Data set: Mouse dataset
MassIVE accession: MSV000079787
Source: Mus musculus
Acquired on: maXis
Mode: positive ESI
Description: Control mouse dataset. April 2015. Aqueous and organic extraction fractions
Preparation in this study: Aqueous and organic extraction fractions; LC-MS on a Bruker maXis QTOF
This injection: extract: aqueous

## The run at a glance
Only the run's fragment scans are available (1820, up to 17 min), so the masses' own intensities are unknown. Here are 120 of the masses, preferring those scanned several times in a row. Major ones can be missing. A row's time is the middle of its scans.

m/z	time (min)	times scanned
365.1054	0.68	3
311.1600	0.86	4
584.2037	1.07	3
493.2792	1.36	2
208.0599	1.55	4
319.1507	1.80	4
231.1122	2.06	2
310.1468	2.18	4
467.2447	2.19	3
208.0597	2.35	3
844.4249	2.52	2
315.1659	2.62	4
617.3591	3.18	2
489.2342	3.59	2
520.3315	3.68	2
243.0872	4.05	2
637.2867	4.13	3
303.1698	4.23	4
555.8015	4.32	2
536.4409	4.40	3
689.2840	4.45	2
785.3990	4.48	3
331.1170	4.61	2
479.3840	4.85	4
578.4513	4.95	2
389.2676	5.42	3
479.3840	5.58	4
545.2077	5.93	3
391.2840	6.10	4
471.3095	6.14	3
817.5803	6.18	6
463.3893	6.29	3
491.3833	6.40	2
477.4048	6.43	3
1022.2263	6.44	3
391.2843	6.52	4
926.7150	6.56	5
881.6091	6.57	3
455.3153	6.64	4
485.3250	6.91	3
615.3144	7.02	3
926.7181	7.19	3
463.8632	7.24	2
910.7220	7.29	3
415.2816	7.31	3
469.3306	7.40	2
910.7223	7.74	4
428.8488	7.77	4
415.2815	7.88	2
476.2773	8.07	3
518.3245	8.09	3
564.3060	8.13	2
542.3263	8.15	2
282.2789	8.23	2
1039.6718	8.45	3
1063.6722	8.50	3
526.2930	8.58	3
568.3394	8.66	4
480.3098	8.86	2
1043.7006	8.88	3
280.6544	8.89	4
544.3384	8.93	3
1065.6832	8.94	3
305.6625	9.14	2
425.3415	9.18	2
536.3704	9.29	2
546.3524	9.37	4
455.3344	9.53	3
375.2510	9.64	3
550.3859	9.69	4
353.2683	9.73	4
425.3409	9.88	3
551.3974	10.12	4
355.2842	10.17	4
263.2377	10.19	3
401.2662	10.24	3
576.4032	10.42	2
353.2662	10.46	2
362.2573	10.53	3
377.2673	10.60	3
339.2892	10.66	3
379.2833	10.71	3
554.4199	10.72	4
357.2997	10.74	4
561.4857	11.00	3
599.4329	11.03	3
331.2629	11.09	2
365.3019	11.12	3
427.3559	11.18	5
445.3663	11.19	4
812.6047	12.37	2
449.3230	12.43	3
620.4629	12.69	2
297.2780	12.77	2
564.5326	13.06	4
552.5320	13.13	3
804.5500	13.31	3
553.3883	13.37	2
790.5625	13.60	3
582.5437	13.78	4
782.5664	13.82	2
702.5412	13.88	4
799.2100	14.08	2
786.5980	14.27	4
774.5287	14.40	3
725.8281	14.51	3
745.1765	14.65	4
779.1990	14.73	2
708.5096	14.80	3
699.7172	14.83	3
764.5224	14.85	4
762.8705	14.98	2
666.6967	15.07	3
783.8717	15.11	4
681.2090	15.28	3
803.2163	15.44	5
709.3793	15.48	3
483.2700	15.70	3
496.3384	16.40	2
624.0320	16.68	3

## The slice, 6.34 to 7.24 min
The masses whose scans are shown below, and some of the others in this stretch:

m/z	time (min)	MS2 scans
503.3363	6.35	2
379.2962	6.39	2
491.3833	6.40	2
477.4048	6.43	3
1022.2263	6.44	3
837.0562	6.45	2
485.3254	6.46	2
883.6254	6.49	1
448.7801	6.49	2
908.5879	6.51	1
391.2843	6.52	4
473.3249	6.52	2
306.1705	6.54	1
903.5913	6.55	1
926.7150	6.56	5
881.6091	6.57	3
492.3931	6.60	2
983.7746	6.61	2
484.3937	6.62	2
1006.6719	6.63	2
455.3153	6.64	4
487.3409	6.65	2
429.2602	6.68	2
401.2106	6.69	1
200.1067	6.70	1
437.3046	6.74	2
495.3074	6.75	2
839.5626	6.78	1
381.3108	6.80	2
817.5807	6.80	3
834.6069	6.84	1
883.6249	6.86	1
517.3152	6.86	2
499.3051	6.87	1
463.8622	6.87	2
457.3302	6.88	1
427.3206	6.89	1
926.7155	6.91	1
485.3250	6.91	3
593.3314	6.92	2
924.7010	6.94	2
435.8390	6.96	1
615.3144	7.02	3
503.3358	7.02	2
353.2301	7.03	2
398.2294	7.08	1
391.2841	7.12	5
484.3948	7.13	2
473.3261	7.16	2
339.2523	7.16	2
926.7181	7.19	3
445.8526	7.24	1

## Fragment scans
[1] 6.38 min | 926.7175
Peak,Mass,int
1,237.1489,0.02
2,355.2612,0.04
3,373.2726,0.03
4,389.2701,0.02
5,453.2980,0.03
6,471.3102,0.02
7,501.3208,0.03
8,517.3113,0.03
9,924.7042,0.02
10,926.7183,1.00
Formula: undetermined. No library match.

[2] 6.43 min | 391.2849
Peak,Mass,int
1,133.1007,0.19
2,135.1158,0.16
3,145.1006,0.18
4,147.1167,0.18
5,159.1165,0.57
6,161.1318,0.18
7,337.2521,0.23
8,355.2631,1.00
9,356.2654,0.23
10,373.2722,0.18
The ion is C24H39O4+.
Peaks:
  133.1007 C10H13+
  135.1158 C10H15+
  145.1006 C11H13+
  147.1167 C11H15+
  159.1165 C12H15+
  161.1318 C12H17+
  337.2521 C24H33O+ (loss of 3 H2O)
  355.2631 C24H35O2+ (loss of 2 H2O)
  373.2722 C24H37O3+ (loss of H2O)

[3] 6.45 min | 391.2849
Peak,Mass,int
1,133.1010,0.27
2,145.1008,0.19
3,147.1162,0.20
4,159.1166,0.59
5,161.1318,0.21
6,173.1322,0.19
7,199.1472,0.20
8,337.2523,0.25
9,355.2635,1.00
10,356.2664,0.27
The ion is C24H39O4+.
Peaks:
  133.1010 C10H13+
  145.1008 C11H13+
  147.1162 C11H15+
  159.1166 C12H15+
  161.1318 C12H17+
  173.1322 C13H17+
  199.1472 C15H19+
  337.2523 C24H33O+ (loss of 3 H2O)
  355.2635 C24H35O2+ (loss of 2 H2O)

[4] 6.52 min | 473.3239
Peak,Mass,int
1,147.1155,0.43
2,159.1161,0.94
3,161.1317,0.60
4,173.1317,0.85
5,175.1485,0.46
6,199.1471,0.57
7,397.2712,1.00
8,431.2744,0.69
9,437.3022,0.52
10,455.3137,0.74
The ion is C29H45O5+.
Peaks:
  147.1155 C11H15+
  159.1161 C12H15+
  161.1317 C12H17+
  173.1317 C13H17+
  199.1471 C15H19+
  397.2712 C26H37O3+ (loss of C3H8O2)
  437.3022 C29H41O3+ (loss of 2 H2O)
  455.3137 C29H43O4+ (loss of H2O)

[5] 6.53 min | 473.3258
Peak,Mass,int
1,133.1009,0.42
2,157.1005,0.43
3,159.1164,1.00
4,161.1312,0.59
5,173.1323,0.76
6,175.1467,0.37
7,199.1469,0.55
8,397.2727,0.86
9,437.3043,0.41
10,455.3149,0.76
The ion is C29H45O5+.
Peaks:
  133.1009 C10H13+
  157.1005 C12H13+
  159.1164 C12H15+
  161.1312 C12H17+
  173.1323 C13H17+
  175.1467 C13H19+
  199.1469 C15H19+
  397.2727 C26H37O3+ (loss of C3H8O2)
  437.3043 C29H41O3+ (loss of 2 H2O)
  455.3149 C29H43O4+ (loss of H2O)

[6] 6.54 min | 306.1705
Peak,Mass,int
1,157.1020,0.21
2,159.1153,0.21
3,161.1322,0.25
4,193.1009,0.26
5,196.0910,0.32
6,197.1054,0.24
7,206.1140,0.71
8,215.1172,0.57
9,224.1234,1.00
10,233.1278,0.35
Small ions: 161.1322 C12H17+, 159.1153 C12H15+. Formula: undetermined. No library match.

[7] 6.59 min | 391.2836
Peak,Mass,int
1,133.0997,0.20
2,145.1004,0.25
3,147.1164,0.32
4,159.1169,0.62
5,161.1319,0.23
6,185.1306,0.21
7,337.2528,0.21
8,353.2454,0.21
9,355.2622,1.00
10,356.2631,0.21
Ion C24H39O4+, likely [M+H]+ of C24H38O4; structure open. Likely class: Steroids and steroid derivatives.
Chance of each structure:
  16% CC(CCC(=O)O)C1CCC2C3CC(=O)C4CC(O)CCC4(C)C3CCC12C as [M+H]+
  6% 3beta,7beta-Dihydroxychol-5-en-24-oic Acid, CC(CCC(=O)O)C1CCC2C3C(O)C=C4CC(O)CCC4(C)C3CCC12C as [M+H]+
  4% Muricholic acid, CC(CCC(=O)O)C1CCC2C3C(O)C(O)C4CC(O)CCC4(C)C3CCC12C as [M+H-H2O]+
  4% 12alpha-hydroxy-3-oxo-5beta-cholan-24-oate, CC(CCC(=O)O)C1CCC2C3CCC4CC(=O)CCC4(C)C3CC(O)C12C as [M+H]+
  70% other
Peaks:
  133.0997 C10H13+
  145.1004 C11H13+
  147.1164 C11H15+
  159.1169 C12H15+
  161.1319 C12H17+
  185.1306 C14H17+
  337.2528 C24H33O+ (loss of 3 H2O)
  355.2622 C24H35O2+ (loss of 2 H2O)

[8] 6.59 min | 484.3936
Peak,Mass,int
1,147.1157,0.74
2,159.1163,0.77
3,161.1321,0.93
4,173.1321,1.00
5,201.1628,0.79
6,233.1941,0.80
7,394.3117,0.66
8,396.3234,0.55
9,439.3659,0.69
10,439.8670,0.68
Small ions: 173.1321 C13H17+, 161.1321 C12H17+, 159.1163 C12H15+, 147.1157 C11H15+. Formula: undetermined. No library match.

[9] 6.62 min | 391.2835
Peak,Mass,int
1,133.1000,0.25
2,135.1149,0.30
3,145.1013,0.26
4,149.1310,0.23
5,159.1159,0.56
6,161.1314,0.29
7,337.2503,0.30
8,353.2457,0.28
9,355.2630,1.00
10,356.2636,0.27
Ion C24H39O4+, likely [M+H]+ of C24H38O4; structure open. Likely class: Steroids and steroid derivatives.
Chance of each structure:
  16% CC(CCC(=O)O)C1CCC2C3CC(=O)C4CC(O)CCC4(C)C3CCC12C as [M+H]+
  6% 3beta,7beta-Dihydroxychol-5-en-24-oic Acid, CC(CCC(=O)O)C1CCC2C3C(O)C=C4CC(O)CCC4(C)C3CCC12C as [M+H]+
  4% Muricholic acid, CC(CCC(=O)O)C1CCC2C3C(O)C(O)C4CC(O)CCC4(C)C3CCC12C as [M+H-H2O]+
  4% 12alpha-hydroxy-3-oxo-5beta-cholan-24-oate, CC(CCC(=O)O)C1CCC2C3CCC4CC(=O)CCC4(C)C3CC(O)C12C as [M+H]+
  70% other
Peaks:
  133.1000 C10H13+
  145.1013 C11H13+
  149.1310 C11H17+
  159.1159 C12H15+
  161.1314 C12H17+
  337.2503 C24H33O+ (loss of 3 H2O)
  355.2630 C24H35O2+ (loss of 2 H2O)

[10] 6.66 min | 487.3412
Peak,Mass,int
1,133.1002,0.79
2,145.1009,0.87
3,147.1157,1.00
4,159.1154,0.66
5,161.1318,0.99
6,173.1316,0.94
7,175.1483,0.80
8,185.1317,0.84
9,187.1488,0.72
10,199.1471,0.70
Ion C30H47O5+, likely [M+H]+ of C30H46O5; structure open.
Chance of each structure for C30H46O5 [M+H]+:
  48% Quillaic acid, CC1(C)CCC2(C(=O)O)C(O)CC3(C)C(=CCC4C5(C)CCC(O)C(C)(C=O)C5CCC43C)C2C1
  12% actinidic acid, C=C1CCC2(C(=O)O)CCC3(C)C(=CCC4C5(C)CC(O)C(O)C(C)(CO)C5CCC43C)C2C1C
  40% other
Peaks:
  133.1002 C10H13+
  145.1009 C11H13+
  147.1157 C11H15+
  159.1154 C12H15+
  161.1318 C12H17+
  173.1316 C13H17+
  175.1483 C13H19+
  185.1317 C14H17+
  199.1471 C15H19+

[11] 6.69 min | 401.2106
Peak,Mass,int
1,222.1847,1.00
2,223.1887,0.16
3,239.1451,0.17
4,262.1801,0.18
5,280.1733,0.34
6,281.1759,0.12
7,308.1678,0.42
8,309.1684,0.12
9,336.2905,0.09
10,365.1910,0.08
Formula candidates: C19H33N2O5S+, score 0.31. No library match.

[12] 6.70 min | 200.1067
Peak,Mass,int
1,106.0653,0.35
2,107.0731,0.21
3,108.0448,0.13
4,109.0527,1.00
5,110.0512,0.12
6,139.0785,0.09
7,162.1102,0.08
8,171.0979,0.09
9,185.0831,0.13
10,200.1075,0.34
Ion C13H14NO+, likely [M+H]+ of C13H13NO; structure open.
Chance of each structure for C13H13NO [M+H]+:
  15% p-(p-Toluidino)phenol, Cc1ccc(Nc2ccc(O)cc2)cc1
  8% 3-(4-methylanilino)phenol, Cc1ccc(Nc2cccc(O)c2)cc1
  3% 4-(3-methylanilino)phenol, Cc1cccc(Nc2ccc(O)cc2)c1
  74% other
Peaks:
  106.0653 C7H8N+ (loss of C6H6O)
  107.0731 C7H9N+•
  108.0448 C6H6NO+ (loss of C7H8)
  109.0527 C6H7NO+•
  185.0831 C12H11NO+•
  200.1075 C13H14NO+ precursor

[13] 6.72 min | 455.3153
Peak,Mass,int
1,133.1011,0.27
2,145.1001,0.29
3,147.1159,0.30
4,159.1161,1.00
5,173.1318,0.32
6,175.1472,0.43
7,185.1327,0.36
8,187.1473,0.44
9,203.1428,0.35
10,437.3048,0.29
The ion is C29H43O4+.
Peaks:
  133.1011 C10H13+
  145.1001 C11H13+
  147.1159 C11H15+
  159.1161 C12H15+
  173.1318 C13H17+
  175.1472 C13H19+
  185.1327 C14H17+
  187.1473 C14H19+
  203.1428 C14H19O+
  437.3048 C29H41O3+ (loss of H2O)

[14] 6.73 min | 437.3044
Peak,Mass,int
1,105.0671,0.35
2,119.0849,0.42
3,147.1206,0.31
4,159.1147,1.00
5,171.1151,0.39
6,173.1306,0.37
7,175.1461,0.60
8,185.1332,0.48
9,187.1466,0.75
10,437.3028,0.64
The ion is C29H41O3+. This scan alone may not settle the call.

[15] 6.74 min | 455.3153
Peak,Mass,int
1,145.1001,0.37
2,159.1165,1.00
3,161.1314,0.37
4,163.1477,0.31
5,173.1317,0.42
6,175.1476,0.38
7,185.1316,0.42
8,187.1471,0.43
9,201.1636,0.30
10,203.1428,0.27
The ion is C29H43O4+.
Peaks:
  145.1001 C11H13+
  159.1165 C12H15+
  161.1314 C12H17+
  163.1477 C12H19+
  173.1317 C13H17+
  175.1476 C13H19+
  185.1316 C14H17+
  187.1471 C14H19+
  201.1636 C15H21+
  203.1428 C14H19O+

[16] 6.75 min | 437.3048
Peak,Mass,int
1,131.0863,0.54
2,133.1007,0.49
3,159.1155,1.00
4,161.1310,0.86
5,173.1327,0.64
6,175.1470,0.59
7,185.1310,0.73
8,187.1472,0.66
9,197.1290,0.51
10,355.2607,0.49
The ion is C29H41O3+.
Peaks:
  133.1007 C10H13+
  159.1155 C12H15+
  161.1310 C12H17+
  173.1327 C13H17+
  175.1470 C13H19+
  185.1310 C14H17+
  187.1472 C14H19+
  355.2607 C24H35O2+ (loss of C5H6O)

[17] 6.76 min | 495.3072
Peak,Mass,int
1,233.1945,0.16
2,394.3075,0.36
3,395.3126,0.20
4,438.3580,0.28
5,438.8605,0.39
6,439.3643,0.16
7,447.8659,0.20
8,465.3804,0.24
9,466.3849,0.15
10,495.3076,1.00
Ion formula probably C29H44NaO5+. Another ion of the same compound would help confirm this.

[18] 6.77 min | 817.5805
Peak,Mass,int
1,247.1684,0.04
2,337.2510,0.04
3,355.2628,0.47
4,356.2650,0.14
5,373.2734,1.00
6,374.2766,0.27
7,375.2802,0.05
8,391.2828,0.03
The ion is C48H81O10+. Likely class: Steroids and steroid derivatives.
Peaks:
  247.1684 C16H23O2+
  355.2628 C24H35O2+
  373.2734 C24H37O3+

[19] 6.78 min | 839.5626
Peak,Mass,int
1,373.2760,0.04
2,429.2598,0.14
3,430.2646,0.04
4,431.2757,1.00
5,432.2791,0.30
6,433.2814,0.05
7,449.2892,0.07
The ion is C48H80NaO10+.
Peaks:
  449.2892 C26H41O6+

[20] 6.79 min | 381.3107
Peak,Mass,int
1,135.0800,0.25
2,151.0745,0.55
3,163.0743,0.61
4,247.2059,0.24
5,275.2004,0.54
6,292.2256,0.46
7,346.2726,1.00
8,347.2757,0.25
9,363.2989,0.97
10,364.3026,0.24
Ion formula probably C22H41N2O3+.
Peaks:
  135.0800 C9H11O+
  151.0745 C9H11O2+
  163.0743 C10H11O2+
  247.2059 C17H27O+
  292.2256 C18H30NO2+ (loss of C4H11NO)
  346.2726 C22H36NO2+ (loss of H2O + NH3)
  363.2989 C22H39N2O2+ (loss of H2O)

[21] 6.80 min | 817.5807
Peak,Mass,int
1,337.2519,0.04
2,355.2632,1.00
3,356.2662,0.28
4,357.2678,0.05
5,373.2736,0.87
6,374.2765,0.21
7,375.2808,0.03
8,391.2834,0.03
The ion is C48H81O10+.
Peaks:
  337.2519 C24H33O+
  355.2632 C24H35O2+
  373.2736 C24H37O3+

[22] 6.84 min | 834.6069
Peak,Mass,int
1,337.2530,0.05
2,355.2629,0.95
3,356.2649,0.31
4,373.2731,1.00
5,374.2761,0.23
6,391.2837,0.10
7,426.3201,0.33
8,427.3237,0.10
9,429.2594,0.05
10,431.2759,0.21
The ion is C48H84NO10+.
Peaks:
  337.2530 C24H33O+
  355.2629 C24H35O2+
  373.2731 C24H37O3+
  391.2837 C24H39O4+
  426.3201 C24H44NO5+
  429.2594 C26H37O5+
  431.2759 C26H39O5+

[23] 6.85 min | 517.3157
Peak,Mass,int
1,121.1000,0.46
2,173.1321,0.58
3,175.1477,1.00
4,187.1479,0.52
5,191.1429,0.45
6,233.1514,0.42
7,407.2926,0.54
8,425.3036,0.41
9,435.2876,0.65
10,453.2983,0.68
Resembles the [M+H]+ spectrum of ilexgeninA (CC1CCC2(C(=O)O)CCC3(C)C(=CCC4C5(C)CCC(O)C(C)(C(=O)O)C5CCC43C)C2C1(C)O, m/z 503.3367); the precursor differs by +O -H2. (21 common, 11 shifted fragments) Ion C30H45O7+, neutral C30H44O7. The formula is firmer than the structure.
Peaks:
  121.1000 C9H13+
  173.1321 C13H17+
  175.1477 C13H19+
  187.1479 C14H19+
  191.1429 C13H19O+
  233.1514 C15H21O2+
  407.2926 C28H39O2+
  435.2876 C29H39O3+
  453.2983 C29H41O4+ (loss of CH2O2 + H2O)

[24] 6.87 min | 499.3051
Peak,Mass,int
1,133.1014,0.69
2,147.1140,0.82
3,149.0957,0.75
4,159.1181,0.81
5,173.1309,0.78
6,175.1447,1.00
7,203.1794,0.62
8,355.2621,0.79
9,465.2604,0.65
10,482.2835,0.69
Comes out with scan 23, and the two masses fit one molecule, C30H44O7, as [M+H]+ there and [M+H-H2O]+ here. So this ion is probably C30H43O6+.

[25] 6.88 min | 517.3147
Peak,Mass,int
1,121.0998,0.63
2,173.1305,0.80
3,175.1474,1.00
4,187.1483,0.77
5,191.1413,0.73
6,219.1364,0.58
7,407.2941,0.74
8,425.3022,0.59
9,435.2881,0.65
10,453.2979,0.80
Ion C30H45O7+, likely [M+H]+ of C30H44O7; structure open.
Peaks:
  121.0998 C9H13+
  175.1474 C13H19+
  187.1483 C14H19+
  191.1413 C13H19O+
  219.1364 C14H19O2+
  407.2941 C28H39O2+
  425.3022 C28H41O3+ (loss of C2H4O4)
  435.2881 C29H39O3+
  453.2979 C29H41O4+ (loss of CH2O2 + H2O)

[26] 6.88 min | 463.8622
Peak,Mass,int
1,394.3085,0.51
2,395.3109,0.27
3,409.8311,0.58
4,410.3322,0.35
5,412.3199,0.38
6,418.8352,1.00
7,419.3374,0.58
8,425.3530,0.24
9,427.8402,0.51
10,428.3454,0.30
Mass differences fit 2 H2O to 427.8402, 3 H2O to 409.8311. Formula: undetermined. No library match.

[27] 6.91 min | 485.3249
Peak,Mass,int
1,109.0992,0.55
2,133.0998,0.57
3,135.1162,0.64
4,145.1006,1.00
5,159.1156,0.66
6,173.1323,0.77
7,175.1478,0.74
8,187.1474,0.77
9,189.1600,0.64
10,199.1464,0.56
Ion C30H45O5+, likely [M+H]+ of C30H44O5; structure open.
Peaks:
  133.0998 C10H13+
  135.1162 C10H15+
  145.1006 C11H13+
  159.1156 C12H15+
  173.1323 C13H17+
  175.1478 C13H19+
  187.1474 C14H19+
  199.1464 C15H19+

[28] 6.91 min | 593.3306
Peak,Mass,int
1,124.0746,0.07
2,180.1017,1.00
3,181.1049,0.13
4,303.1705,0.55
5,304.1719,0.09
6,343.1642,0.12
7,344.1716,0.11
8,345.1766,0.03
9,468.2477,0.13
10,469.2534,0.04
Ion C33H45N4O6+, likely [M+H]+ of C33H44N4O6; structure open.
Chance of each structure for C33H44N4O6 [M+H]+:
  47% Urobilinogen, CCC1=C(C)C(Cc2[nH]c(Cc3[nH]c(CC4NC(=O)C(C)=C4CC)c(C)c3CCC(=O)O)c(CCC(=O)O)c2C)NC1=O
  14% CCC1=C(C)C(Cc2[nH]c(Cc3[nH]c(CC4NC(=O)C(CC)=C4C)c(C)c3CCC(=O)O)c(CCC(=O)O)c2C)NC1=O
  39% other
Peaks:
  124.0746 C7H10NO+
  180.1017 C10H14NO2+
  303.1705 C17H23N2O3+
  343.1642 C19H23N2O4+
  344.1716 C19H24N2O4+•
  468.2477 C26H34N3O5+

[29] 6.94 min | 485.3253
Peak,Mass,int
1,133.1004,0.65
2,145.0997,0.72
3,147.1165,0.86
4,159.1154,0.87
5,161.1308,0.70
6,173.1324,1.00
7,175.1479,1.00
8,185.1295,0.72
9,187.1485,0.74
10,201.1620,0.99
The ion is C30H45O5+.
Peaks:
  133.1004 C10H13+
  145.0997 C11H13+
  147.1165 C11H15+
  159.1154 C12H15+
  173.1324 C13H17+
  175.1479 C13H19+
  187.1485 C14H19+
  201.1620 C15H21+

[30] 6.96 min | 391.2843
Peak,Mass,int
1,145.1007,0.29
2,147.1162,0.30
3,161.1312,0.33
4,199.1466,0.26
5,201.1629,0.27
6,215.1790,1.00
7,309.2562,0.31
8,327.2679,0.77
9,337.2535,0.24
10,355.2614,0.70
Level 2: 12-Ketolithocholic acid | C24H38O4 | [M+H]+ | CC(CCC(=O)O)C1CCC2C3CCC4CC(O)CCC4(C)C3CC(=O)C12C No standard was run, so an isomer is possible.
Peaks:
  145.1007 C11H13+
  147.1162 C11H15+
  161.1312 C12H17+
  199.1466 C15H19+
  201.1629 C15H21+
  215.1790 C16H23+
  309.2562 C23H33+
  327.2679 C23H35O+ (loss of CH2O2 + H2O)
  355.2614 C24H35O2+ (loss of 2 H2O)

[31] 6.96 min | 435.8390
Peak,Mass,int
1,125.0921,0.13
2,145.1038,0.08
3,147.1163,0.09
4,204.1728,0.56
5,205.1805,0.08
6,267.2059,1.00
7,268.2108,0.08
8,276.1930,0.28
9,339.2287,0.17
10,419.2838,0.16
Small ions: 147.1163 C11H15+. Formula: undetermined. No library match.

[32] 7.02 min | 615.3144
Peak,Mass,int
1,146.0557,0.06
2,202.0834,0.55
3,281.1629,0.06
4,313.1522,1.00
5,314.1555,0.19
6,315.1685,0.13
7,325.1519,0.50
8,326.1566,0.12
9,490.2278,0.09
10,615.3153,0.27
Tentatively Urobilinogen, CCC1=C(C)C(Cc2[nH]c(Cc3[nH]c(CC4NC(=O)C(C)=C4CC)c(C)c3CCC(=O)O)c(CCC(=O)O)c2C)NC1=O (C33H44N4O6, [M+Na]+).
Chance of each structure for C33H44N4O6 [M+Na]+:
  56% Urobilinogen, CCC1=C(C)C(Cc2[nH]c(Cc3[nH]c(CC4NC(=O)C(C)=C4CC)c(C)c3CCC(=O)O)c(CCC(=O)O)c2C)NC1=O
  16% CCC1=C(C)C(Cc2[nH]c(Cc3[nH]c(CC4NC(=O)C(CC)=C4C)c(C)c3CCC(=O)O)c(CCC(=O)O)c2C)NC1=O
  28% other
Peaks:
  146.0557 C4H8N3O3+
  202.0834 C10H13NNaO2+
  490.2278 C26H33N3NaO5+
  615.3153 C33H44N4NaO6+ precursor

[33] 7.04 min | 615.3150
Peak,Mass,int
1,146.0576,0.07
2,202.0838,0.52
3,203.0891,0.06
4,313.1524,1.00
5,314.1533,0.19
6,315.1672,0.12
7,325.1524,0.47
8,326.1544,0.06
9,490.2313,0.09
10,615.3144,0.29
Tentatively Urobilinogen, CCC1=C(C)C(Cc2[nH]c(Cc3[nH]c(CC4NC(=O)C(C)=C4CC)c(C)c3CCC(=O)O)c(CCC(=O)O)c2C)NC1=O (C33H44N4O6, [M+Na]+).
Chance of each structure for C33H44N4O6 [M+Na]+:
  56% Urobilinogen, CCC1=C(C)C(Cc2[nH]c(Cc3[nH]c(CC4NC(=O)C(C)=C4CC)c(C)c3CCC(=O)O)c(CCC(=O)O)c2C)NC1=O
  16% CCC1=C(C)C(Cc2[nH]c(Cc3[nH]c(CC4NC(=O)C(CC)=C4C)c(C)c3CCC(=O)O)c(CCC(=O)O)c2C)NC1=O
  28% other
Peaks:
  146.0576 C7H9NNaO+
  202.0838 C10H13NNaO2+
  615.3144 C33H44N4NaO6+ precursor

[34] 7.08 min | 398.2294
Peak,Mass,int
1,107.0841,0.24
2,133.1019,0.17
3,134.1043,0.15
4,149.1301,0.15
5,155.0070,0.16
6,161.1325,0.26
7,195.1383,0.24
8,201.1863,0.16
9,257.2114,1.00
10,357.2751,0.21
[M+H]+ of LPE 12:0, C17H36NO7P (rule-based lipid annotation). Branching and the place of the chain on the backbone are not determined.
Peaks:
  107.0841 C8H11+
  161.1325 C12H17+
  195.1383 C12H19O2+
  257.2114 C15H29O3+

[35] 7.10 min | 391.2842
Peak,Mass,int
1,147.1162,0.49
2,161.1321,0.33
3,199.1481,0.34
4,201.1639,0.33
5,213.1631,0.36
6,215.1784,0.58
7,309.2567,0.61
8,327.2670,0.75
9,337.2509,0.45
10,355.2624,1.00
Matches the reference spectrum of 12-Ketolithocholic acid. Formula C24H38O4, ion [M+H]+, structure CC(CCC(=O)O)C1CCC2C3CCC4CC(O)CCC4(C)C3CC(=O)C12C.
Peaks:
  147.1162 C11H15+
  161.1321 C12H17+
  199.1481 C15H19+
  201.1639 C15H21+
  213.1631 C16H21+
  215.1784 C16H23+
  309.2567 C23H33+
  327.2670 C23H35O+ (loss of CH2O2 + H2O)
  337.2509 C24H33O+ (loss of 3 H2O)
  355.2624 C24H35O2+ (loss of 2 H2O)

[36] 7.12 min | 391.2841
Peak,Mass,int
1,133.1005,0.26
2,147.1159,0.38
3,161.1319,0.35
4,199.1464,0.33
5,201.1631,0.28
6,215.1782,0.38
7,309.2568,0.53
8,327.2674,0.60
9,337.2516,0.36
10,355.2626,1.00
[M+H]+, C24H38O4, CC(CCC(=O)O)C1CCC2C3CCC4CC(O)CCC4(C)C3CC(=O)C12C, 12-Ketolithocholic acid [level 2].
Peaks:
  133.1005 C10H13+
  147.1159 C11H15+
  161.1319 C12H17+
  199.1464 C15H19+
  201.1631 C15H21+
  215.1782 C16H23+
  309.2568 C23H33+
  327.2674 C23H35O+ (loss of CH2O2 + H2O)
  337.2516 C24H33O+ (loss of 3 H2O)
  355.2626 C24H35O2+ (loss of 2 H2O)

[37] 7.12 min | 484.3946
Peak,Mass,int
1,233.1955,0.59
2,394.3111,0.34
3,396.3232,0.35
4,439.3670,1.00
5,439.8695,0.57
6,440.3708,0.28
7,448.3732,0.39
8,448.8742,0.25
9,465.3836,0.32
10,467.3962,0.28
Mass differences fit 2 H2O to 448.3732. Formula: undetermined. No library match.

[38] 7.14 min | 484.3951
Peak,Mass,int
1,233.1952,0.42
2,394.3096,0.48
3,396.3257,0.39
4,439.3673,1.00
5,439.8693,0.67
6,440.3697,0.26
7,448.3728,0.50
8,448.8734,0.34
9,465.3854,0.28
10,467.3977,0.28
Mass differences fit 2 H2O to 448.3728. Formula: undetermined. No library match.

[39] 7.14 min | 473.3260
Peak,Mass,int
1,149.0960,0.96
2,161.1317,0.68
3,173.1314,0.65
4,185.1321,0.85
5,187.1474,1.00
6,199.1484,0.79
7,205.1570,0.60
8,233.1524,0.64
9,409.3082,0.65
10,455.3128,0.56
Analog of Platanic acid (CC(=O)C1CCC2(C(=O)O)CCC3(C)C(CCC4C5(C)CCC(O)C(C)(C)C5CCC43C)C12); mass difference +13.9793, +O -H2. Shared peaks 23, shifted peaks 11. That gives C29H44O5 ([M+H]+). The link is tentative.
Peaks:
  149.0960 C10H13O+
  161.1317 C12H17+
  173.1314 C13H17+
  185.1321 C14H17+
  187.1474 C14H19+
  205.1570 C14H21O+
  233.1524 C15H21O2+
  409.3082 C28H41O2+ (loss of CH2O2 + H2O)
  455.3128 C29H43O4+ (loss of H2O)

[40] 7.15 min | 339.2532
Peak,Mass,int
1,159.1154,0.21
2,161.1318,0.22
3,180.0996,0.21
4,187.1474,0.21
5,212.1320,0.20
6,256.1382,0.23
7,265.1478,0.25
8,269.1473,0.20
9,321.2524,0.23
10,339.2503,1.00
Ion formula probably C20H35O4+. Much of the strong signal is not assigned to this ion.

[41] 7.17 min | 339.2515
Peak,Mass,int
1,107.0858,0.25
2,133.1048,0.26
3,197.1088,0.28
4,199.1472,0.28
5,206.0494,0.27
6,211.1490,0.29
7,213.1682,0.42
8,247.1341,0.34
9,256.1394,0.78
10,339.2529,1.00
Small ions: 107.0858 C8H11+. Formula: undetermined. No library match.

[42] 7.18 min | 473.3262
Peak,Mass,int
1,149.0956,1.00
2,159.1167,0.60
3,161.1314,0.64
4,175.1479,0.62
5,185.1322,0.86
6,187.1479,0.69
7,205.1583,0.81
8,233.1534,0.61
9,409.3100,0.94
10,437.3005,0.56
Ion C29H45O5+, likely [M+H]+ of C29H44O5; structure open.
Peaks:
  149.0956 C10H13O+
  159.1167 C12H15+
  161.1314 C12H17+
  175.1479 C13H19+
  185.1322 C14H17+
  187.1479 C14H19+
  205.1583 C14H21O+
  233.1534 C15H21O2+
  409.3100 C28H41O2+ (loss of CH2O2 + H2O)

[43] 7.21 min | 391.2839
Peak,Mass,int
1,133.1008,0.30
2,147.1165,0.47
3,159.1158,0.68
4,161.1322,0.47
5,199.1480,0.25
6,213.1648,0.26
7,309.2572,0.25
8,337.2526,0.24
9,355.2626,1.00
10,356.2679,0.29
The ion is C24H39O4+. Likely class: Steroids and steroid derivatives.
Peaks:
  133.1008 C10H13+
  147.1165 C11H15+
  159.1158 C12H15+
  161.1322 C12H17+
  199.1480 C15H19+
  309.2572 C23H33+
  337.2526 C24H33O+ (loss of 3 H2O)
  355.2626 C24H35O2+ (loss of 2 H2O)

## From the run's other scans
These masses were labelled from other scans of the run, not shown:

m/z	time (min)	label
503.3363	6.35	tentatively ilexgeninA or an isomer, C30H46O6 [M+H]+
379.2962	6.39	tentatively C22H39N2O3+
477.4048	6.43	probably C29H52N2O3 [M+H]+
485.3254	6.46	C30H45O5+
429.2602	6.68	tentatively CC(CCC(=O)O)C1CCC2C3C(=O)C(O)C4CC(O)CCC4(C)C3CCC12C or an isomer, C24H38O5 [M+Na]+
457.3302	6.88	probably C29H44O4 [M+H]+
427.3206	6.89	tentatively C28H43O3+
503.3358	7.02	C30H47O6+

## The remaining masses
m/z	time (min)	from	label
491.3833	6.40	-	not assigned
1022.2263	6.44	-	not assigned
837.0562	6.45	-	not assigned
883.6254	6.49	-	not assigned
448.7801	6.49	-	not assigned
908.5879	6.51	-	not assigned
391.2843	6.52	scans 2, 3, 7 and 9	probably C24H38O4 [M+H]+
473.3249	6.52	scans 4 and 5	C29H45O5+
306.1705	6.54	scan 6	not assigned
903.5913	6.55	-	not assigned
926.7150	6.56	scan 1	not assigned
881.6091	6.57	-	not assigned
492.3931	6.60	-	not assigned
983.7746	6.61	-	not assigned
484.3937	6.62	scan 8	not assigned
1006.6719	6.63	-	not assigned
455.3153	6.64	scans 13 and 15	C29H43O4+
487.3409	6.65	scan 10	probably C30H46O5 [M+H]+
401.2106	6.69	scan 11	not assigned
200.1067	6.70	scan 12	probably C13H13NO [M+H]+
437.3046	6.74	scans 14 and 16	probably C29H41O3+
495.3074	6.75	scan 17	tentatively C29H44NaO5+
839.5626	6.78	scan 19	C48H80NaO10+
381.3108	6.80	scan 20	tentatively C22H41N2O3+
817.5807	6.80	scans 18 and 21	C48H81O10+
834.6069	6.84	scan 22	C48H84NO10+
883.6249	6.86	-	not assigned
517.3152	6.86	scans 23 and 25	probably C30H44O7 [M+H]+
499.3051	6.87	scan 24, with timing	probably [M+H-H2O]+ of the molecule that gives 517.3152 (C30H44O7)
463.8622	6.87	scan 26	not assigned
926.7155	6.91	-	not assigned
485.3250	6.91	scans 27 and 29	probably C30H44O5 [M+H]+
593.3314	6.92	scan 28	probably C33H44N4O6 [M+H]+
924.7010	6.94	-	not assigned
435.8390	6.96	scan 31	not assigned
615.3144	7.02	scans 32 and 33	tentatively Urobilinogen, C33H44N4O6 [M+Na]+
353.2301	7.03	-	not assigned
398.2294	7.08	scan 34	LPE 12:0, C17H36NO7P [M+H]+
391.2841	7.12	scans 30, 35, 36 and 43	putatively 12-Ketolithocholic acid, C24H38O4 [M+H]+
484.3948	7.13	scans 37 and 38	not assigned
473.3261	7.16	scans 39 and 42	probably C29H44O5 [M+H]+
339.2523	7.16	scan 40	tentatively C20H35O4+ (the spectrum may be mixed)
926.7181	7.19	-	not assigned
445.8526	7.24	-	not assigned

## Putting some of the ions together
- At 6.86 min, 2 masses probably come from one molecule, C30H44O7: 517.3152 [M+H]+ and 499.3051 [M+H-H2O]+.